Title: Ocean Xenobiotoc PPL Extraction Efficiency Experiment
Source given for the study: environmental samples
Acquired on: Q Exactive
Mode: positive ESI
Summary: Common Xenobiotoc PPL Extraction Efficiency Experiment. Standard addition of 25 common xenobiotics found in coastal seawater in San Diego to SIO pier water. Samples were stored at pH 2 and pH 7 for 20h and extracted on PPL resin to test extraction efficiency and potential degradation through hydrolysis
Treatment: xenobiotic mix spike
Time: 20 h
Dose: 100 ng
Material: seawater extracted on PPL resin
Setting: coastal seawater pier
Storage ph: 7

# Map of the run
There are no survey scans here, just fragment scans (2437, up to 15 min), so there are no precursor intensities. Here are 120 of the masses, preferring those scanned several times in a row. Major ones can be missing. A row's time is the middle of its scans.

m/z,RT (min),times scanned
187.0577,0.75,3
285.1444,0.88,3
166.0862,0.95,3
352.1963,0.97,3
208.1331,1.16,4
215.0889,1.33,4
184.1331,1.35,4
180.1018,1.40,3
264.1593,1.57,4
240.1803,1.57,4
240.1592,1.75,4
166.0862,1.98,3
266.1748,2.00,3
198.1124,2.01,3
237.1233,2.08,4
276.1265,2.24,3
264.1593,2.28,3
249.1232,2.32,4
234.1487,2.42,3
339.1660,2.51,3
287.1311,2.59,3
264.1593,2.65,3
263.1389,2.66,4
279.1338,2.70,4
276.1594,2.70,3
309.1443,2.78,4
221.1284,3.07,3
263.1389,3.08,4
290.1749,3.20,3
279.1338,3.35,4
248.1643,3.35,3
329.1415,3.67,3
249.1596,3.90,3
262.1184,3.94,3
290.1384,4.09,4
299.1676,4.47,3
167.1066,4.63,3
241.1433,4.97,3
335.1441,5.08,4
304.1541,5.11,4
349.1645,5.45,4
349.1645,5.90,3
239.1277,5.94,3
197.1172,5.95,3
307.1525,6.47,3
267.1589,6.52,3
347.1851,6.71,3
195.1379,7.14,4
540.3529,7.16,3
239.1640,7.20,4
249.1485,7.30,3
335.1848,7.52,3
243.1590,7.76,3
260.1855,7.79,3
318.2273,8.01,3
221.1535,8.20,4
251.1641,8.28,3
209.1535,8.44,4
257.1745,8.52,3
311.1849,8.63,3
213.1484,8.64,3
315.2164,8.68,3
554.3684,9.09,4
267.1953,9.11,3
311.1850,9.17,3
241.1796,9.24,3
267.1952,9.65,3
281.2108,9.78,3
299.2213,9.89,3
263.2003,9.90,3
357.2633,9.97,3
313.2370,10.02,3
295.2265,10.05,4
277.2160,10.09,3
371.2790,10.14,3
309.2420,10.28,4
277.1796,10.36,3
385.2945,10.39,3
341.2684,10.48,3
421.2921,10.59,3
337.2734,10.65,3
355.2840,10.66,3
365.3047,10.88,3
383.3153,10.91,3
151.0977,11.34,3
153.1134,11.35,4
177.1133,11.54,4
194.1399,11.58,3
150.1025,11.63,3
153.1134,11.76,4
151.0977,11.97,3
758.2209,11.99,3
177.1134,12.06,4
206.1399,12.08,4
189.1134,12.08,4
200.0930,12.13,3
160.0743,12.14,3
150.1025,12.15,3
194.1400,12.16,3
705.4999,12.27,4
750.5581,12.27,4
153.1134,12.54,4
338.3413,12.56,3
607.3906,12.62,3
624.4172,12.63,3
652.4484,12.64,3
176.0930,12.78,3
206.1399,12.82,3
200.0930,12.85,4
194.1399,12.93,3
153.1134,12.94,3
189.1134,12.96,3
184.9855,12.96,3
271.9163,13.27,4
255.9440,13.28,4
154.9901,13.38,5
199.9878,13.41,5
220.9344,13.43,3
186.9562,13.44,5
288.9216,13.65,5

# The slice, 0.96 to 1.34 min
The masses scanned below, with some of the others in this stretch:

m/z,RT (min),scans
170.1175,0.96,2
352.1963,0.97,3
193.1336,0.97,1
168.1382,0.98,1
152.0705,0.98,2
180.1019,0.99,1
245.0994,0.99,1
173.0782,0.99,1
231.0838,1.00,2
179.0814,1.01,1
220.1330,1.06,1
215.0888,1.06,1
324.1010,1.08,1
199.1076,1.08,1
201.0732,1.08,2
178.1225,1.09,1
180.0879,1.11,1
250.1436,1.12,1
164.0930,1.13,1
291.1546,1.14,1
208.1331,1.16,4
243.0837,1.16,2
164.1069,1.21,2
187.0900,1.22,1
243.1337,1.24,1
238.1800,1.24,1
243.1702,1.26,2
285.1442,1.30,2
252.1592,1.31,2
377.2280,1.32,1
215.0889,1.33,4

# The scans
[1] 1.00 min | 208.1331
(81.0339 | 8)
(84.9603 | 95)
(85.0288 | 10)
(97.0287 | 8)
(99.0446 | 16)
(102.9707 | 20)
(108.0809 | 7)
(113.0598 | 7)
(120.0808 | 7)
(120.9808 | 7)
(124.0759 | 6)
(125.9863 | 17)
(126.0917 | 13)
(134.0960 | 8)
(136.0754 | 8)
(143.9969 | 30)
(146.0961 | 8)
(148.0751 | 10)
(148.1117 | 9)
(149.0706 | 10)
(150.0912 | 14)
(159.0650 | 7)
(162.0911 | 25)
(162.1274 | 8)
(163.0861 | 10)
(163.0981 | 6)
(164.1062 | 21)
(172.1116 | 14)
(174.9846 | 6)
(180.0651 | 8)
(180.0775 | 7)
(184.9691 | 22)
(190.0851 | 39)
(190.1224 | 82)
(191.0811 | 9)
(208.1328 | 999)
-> Tentative composition C12H18NO2+. A better scan would help confirm this.

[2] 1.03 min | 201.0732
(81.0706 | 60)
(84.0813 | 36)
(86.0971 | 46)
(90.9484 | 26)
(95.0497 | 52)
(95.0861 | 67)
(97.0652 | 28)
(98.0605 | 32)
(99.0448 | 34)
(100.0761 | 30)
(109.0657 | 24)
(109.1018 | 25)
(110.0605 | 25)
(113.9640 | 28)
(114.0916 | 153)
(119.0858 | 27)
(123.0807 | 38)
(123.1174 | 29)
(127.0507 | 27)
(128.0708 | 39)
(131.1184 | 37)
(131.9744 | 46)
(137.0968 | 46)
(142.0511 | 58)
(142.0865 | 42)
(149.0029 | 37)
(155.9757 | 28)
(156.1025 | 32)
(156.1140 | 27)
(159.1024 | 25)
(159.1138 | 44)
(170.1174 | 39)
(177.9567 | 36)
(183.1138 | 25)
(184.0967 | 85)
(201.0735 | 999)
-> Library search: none. Formula: undetermined. Fragments with one fitting formula: 128.0708 C6H10NO2+, 127.0507 C5H7N2O2+, 98.0605 C5H8NO+.

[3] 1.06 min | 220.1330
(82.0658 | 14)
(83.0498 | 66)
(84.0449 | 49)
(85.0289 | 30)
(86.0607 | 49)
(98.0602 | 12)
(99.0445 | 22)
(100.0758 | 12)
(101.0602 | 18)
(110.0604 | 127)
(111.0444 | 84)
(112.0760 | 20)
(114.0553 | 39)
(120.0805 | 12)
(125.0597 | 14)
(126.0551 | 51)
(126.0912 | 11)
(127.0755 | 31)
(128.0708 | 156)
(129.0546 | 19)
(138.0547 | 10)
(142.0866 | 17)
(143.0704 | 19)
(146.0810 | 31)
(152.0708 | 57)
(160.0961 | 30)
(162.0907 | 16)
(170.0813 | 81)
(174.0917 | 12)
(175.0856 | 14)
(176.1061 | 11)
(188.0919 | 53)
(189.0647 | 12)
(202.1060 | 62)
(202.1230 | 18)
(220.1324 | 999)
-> Likely formula C13H17NO2 ([M+H]+, ion C13H18NO2+). (p = 0.77).
Peak assignments:
- m/z 82.0658 C5H8N+
- m/z 83.0498 C5H7O+
- m/z 84.0449 C4H6NO+
- m/z 85.0289 C4H5O2+
- m/z 86.0607 C4H8NO+
- m/z 98.0602 C5H8NO+
- m/z 99.0445 C5H7O2+
- m/z 100.0758 C5H10NO+
- m/z 101.0602 C5H9O2+
- m/z 110.0604 C6H8NO+
- m/z 111.0444 C6H7O2+
- m/z 112.0760 C6H10NO+
- m/z 114.0553 C5H8NO2+
- m/z 120.0805 C8H10N+
- m/z 125.0597 C7H9O2+ loss of C6H9N
- m/z 126.0551 C6H8NO2+ loss of C7H10
- m/z 126.0912 C7H12NO+ loss of C6H6O
- m/z 127.0755 C7H11O2+ loss of C6H7N
- m/z 128.0708 C6H10NO2+ loss of C7H8
- m/z 138.0547 C7H8NO2+ loss of C6H10
- m/z 142.0866 C7H12NO2+ loss of C6H6
- m/z 152.0708 C8H10NO2+ loss of C5H8
- m/z 162.0907 C10H12NO+ loss of C3H6O
- m/z 174.0917 C11H12NO+ loss of C2H6O
- m/z 202.1230 C13H16NO+ loss of H2O
- m/z 220.1324 C13H18NO2+ precursor

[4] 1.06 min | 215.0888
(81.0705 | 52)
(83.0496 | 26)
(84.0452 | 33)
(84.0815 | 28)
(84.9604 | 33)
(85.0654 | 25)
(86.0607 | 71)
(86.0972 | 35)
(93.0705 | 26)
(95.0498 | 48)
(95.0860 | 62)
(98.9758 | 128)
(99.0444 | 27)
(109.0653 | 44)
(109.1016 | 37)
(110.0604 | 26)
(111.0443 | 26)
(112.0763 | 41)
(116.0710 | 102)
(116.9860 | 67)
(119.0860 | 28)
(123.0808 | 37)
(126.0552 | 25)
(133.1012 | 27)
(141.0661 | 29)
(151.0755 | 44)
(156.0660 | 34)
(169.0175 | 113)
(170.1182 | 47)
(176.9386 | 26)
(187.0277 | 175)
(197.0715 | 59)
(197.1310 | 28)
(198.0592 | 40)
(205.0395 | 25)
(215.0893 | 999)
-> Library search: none. Formula: undetermined. Fragments with one fitting formula: 156.0660 C7H10NO3+, 141.0661 C6H9N2O2+, 110.0604 C6H8NO+, 85.0654 C5H9O+.

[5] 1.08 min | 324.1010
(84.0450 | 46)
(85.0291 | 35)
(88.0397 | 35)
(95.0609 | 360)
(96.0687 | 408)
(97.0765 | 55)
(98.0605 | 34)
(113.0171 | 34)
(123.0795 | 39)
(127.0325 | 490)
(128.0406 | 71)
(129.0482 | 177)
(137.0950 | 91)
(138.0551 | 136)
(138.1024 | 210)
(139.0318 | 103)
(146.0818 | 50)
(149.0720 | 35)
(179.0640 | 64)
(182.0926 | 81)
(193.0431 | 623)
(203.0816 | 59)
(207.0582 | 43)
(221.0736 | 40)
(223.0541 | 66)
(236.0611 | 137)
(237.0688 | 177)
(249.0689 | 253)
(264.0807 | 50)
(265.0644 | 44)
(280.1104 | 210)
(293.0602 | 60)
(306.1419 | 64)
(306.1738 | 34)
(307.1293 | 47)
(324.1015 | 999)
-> Ion formula C14H18N3O4S+; adduct and structure open. (p = 0.93).
Peak assignments:
- m/z 84.0450 C4H6NO+
- m/z 85.0291 C4H5O2+
- m/z 88.0397 C3H6NO2+
- m/z 95.0609 C5H7N2+
- m/z 97.0765 C5H9N2+
- m/z 98.0605 C5H8NO+
- m/z 113.0171 C4H5N2S+
- m/z 127.0325 C5H7N2S+
- m/z 129.0482 C5H9N2S+
- m/z 137.0950 C7H11N3+•
- m/z 138.0551 C7H8NO2+
- m/z 138.1024 C7H12N3+
- m/z 139.0318 C6H7N2S+
- m/z 146.0818 C6H12NO3+
- m/z 149.0720 C8H9N2O+
- m/z 179.0640 C9H11N2S+
- m/z 182.0926 C8H12N3O2+
- m/z 193.0431 C9H9N2OS+
- m/z 203.0816 C11H11N2O2+
- m/z 207.0582 C10H11N2OS+
- m/z 223.0541 C10H11N2O2S+
- m/z 236.0611 C11H12N2O2S+•
- m/z 237.0688 C11H13N2O2S+ loss of C3H5NO2
- m/z 249.0689 C12H13N2O2S+ loss of C2H5NO2
- m/z 264.0807 C12H14N3O2S+ loss of C2H4O2
- m/z 265.0644 C12H13N2O3S+ loss of C2H5NO
- m/z 293.0602 C13H13N2O4S+ loss of CH5N
- m/z 324.1015 C14H18N3O4S+ precursor

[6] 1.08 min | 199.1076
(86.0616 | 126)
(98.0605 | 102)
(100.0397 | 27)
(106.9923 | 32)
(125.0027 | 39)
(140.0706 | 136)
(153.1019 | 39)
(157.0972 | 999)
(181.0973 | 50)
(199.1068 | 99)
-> Ion formula C9H15N2O3+; adduct and structure open. (p = 1.00).
Peak assignments:
- m/z 98.0605 C5H8NO+
- m/z 140.0706 C7H10NO2+ loss of C2H5NO
- m/z 157.0972 C7H13N2O2+ loss of C2H2O
- m/z 181.0973 C9H13N2O2+ loss of H2O
- m/z 199.1068 C9H15N2O3+ precursor

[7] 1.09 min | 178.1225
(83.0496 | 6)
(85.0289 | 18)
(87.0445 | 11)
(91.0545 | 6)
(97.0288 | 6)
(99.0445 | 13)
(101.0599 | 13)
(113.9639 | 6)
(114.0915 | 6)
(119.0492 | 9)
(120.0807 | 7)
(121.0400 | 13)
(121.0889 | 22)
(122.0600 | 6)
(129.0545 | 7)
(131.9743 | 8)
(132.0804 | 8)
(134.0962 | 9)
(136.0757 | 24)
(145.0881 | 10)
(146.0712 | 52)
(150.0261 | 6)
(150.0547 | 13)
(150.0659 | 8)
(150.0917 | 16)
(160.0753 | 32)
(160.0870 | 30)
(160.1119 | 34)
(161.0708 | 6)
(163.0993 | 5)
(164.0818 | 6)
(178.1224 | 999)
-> Likely formula C11H15NO ([M+H]+, ion C11H16NO+).

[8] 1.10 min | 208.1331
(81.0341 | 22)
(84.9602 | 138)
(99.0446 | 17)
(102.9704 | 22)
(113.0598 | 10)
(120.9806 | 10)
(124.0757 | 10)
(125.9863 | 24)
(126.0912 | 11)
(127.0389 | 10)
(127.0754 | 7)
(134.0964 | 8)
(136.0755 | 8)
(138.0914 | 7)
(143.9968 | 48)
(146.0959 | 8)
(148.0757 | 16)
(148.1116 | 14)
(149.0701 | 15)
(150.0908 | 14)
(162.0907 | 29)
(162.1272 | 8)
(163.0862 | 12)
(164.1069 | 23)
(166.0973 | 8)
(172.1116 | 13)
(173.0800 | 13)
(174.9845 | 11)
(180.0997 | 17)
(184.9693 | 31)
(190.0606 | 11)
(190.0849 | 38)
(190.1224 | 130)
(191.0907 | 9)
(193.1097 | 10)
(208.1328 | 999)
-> Tentative composition C12H18NO2+. A better scan would help confirm this.

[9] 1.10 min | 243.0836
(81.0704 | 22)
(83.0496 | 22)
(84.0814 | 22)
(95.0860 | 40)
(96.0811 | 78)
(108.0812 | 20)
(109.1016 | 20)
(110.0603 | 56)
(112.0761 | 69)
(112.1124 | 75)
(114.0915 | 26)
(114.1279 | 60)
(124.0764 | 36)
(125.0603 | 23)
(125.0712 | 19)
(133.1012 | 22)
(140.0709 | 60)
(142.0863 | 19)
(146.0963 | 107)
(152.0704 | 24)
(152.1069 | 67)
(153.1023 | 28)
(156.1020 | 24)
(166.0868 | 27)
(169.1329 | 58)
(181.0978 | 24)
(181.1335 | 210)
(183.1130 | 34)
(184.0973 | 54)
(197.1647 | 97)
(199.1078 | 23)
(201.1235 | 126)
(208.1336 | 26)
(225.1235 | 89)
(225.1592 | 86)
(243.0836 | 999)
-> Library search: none. Formula: undetermined. Fragments with one fitting formula: 152.0704 C8H10NO2+, 140.0709 C7H10NO2+, 125.0712 C6H9N2O+, 112.0761 C6H10NO+, 110.0603 C6H8NO+, 96.0811 C6H10N+, 83.0496 C5H7O+, 81.0704 C6H9+.

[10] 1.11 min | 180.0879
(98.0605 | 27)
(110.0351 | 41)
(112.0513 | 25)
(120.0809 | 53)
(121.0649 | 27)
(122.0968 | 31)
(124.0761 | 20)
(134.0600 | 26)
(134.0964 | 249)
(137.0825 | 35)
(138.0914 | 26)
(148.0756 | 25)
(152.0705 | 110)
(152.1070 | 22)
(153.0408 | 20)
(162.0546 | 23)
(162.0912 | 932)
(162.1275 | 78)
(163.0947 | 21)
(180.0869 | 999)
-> Likely formula C7H9N5O ([M+H]+, ion C7H10N5O+).

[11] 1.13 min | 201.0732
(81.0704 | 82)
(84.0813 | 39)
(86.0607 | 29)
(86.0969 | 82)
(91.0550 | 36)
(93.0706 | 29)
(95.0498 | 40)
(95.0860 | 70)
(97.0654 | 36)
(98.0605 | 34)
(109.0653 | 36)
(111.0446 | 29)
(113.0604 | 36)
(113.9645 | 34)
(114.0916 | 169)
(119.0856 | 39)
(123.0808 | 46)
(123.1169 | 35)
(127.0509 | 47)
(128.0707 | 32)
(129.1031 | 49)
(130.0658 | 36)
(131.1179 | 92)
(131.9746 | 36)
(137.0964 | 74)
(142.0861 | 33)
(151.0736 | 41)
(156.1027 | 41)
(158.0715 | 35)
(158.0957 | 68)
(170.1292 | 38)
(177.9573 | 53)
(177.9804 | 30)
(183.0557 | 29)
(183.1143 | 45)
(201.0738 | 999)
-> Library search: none. Formula: undetermined. Fragments with one fitting formula: 128.0707 C6H10NO2+, 127.0509 C5H7N2O2+, 98.0605 C5H8NO+.

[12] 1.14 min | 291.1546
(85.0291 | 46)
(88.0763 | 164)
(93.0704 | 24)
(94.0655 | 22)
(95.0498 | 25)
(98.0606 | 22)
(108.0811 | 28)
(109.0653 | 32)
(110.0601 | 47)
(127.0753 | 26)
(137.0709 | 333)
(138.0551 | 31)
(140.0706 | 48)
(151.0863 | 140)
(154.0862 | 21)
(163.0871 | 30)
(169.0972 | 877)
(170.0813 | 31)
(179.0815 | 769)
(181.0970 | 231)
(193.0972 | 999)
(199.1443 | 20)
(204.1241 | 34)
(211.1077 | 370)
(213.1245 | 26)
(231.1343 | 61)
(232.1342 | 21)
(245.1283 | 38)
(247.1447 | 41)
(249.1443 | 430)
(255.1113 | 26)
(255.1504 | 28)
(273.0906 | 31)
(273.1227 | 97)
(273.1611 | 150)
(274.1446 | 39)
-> Likely formula C12H22N2O6 ([M+H]+, ion C12H23N2O6+). (p = 0.96).
Peak assignments:
- m/z 85.0291 C4H5O2+
- m/z 88.0763 C4H10NO+
- m/z 110.0601 C6H8NO+
- m/z 137.0709 C7H9N2O+
- m/z 140.0706 C7H10NO2+
- m/z 151.0863 C8H11N2O+
- m/z 169.0972 C8H13N2O2+
- m/z 179.0815 C9H11N2O2+
- m/z 181.0970 C9H13N2O2+
- m/z 193.0972 C10H13N2O2+
- m/z 211.1077 C10H15N2O3+
- m/z 231.1343 C10H19N2O4+ loss of C2H4O2
- m/z 249.1443 C10H21N2O5+ loss of C2H2O

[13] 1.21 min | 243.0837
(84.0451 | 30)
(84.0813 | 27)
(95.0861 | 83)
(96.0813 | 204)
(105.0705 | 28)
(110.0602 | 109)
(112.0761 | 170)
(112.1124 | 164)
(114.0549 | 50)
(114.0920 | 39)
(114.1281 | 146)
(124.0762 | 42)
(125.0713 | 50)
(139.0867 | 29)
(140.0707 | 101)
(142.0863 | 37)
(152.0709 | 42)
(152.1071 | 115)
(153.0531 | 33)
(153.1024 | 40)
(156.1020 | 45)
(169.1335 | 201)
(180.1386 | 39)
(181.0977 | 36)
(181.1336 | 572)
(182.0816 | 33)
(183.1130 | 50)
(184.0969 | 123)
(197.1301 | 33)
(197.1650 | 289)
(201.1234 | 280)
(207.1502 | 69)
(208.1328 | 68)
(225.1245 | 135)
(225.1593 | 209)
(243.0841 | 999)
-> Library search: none. Formula: undetermined. Fragments with one fitting formula: 152.0709 C8H10NO2+, 140.0707 C7H10NO2+, 125.0713 C6H9N2O+, 114.0549 C5H8NO2+, 112.0761 C6H10NO+, 110.0602 C6H8NO+.

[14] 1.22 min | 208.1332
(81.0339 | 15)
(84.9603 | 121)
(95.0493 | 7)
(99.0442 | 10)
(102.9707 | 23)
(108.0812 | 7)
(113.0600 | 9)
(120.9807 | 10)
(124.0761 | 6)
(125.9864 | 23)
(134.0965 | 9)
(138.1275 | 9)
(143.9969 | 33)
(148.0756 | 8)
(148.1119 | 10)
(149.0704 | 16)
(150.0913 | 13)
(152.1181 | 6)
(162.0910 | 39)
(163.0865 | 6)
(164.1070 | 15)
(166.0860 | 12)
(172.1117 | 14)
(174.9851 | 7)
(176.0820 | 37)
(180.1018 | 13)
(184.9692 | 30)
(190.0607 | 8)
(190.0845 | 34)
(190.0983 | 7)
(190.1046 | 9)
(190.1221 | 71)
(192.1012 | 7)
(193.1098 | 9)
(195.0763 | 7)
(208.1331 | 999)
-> Tentative composition C12H18NO2+. This spectrum alone may not be enough to confirm it.

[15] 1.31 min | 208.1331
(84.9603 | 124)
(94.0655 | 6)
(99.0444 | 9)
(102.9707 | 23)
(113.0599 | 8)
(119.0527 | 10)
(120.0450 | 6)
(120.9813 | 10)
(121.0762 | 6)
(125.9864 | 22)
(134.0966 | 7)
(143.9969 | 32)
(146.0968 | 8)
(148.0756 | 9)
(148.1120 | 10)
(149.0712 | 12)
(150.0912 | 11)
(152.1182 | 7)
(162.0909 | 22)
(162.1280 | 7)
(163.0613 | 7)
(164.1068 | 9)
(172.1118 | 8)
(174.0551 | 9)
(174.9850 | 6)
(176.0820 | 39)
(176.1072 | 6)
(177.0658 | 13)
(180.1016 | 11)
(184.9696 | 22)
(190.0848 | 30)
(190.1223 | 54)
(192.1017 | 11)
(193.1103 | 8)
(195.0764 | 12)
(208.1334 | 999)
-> Tentative composition C12H18NO2+. This spectrum alone may not be enough to confirm it.

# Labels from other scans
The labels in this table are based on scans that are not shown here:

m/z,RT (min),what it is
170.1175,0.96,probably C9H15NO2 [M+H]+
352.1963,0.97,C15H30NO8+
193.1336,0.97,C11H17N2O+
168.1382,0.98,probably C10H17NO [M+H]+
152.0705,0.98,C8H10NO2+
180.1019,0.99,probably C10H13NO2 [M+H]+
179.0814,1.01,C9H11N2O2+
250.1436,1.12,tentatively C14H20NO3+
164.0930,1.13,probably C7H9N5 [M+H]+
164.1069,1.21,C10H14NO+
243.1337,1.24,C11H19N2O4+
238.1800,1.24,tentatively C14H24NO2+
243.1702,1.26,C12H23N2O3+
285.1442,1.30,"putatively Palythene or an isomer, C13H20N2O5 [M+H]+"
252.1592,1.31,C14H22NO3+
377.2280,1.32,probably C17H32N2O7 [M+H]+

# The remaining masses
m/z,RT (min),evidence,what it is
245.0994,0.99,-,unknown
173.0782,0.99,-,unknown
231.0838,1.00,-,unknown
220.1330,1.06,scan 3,probably C13H17NO2 [M+H]+
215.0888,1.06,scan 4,unknown
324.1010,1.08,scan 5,C14H18N3O4S+
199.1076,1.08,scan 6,C9H15N2O3+
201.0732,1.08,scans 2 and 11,unknown
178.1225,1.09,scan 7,probably C11H15NO [M+H]+
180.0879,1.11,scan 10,probably C7H9N5O [M+H]+
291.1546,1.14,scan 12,probably C12H22N2O6 [M+H]+
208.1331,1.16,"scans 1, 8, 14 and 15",tentatively C12H18NO2+
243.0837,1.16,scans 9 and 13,unknown
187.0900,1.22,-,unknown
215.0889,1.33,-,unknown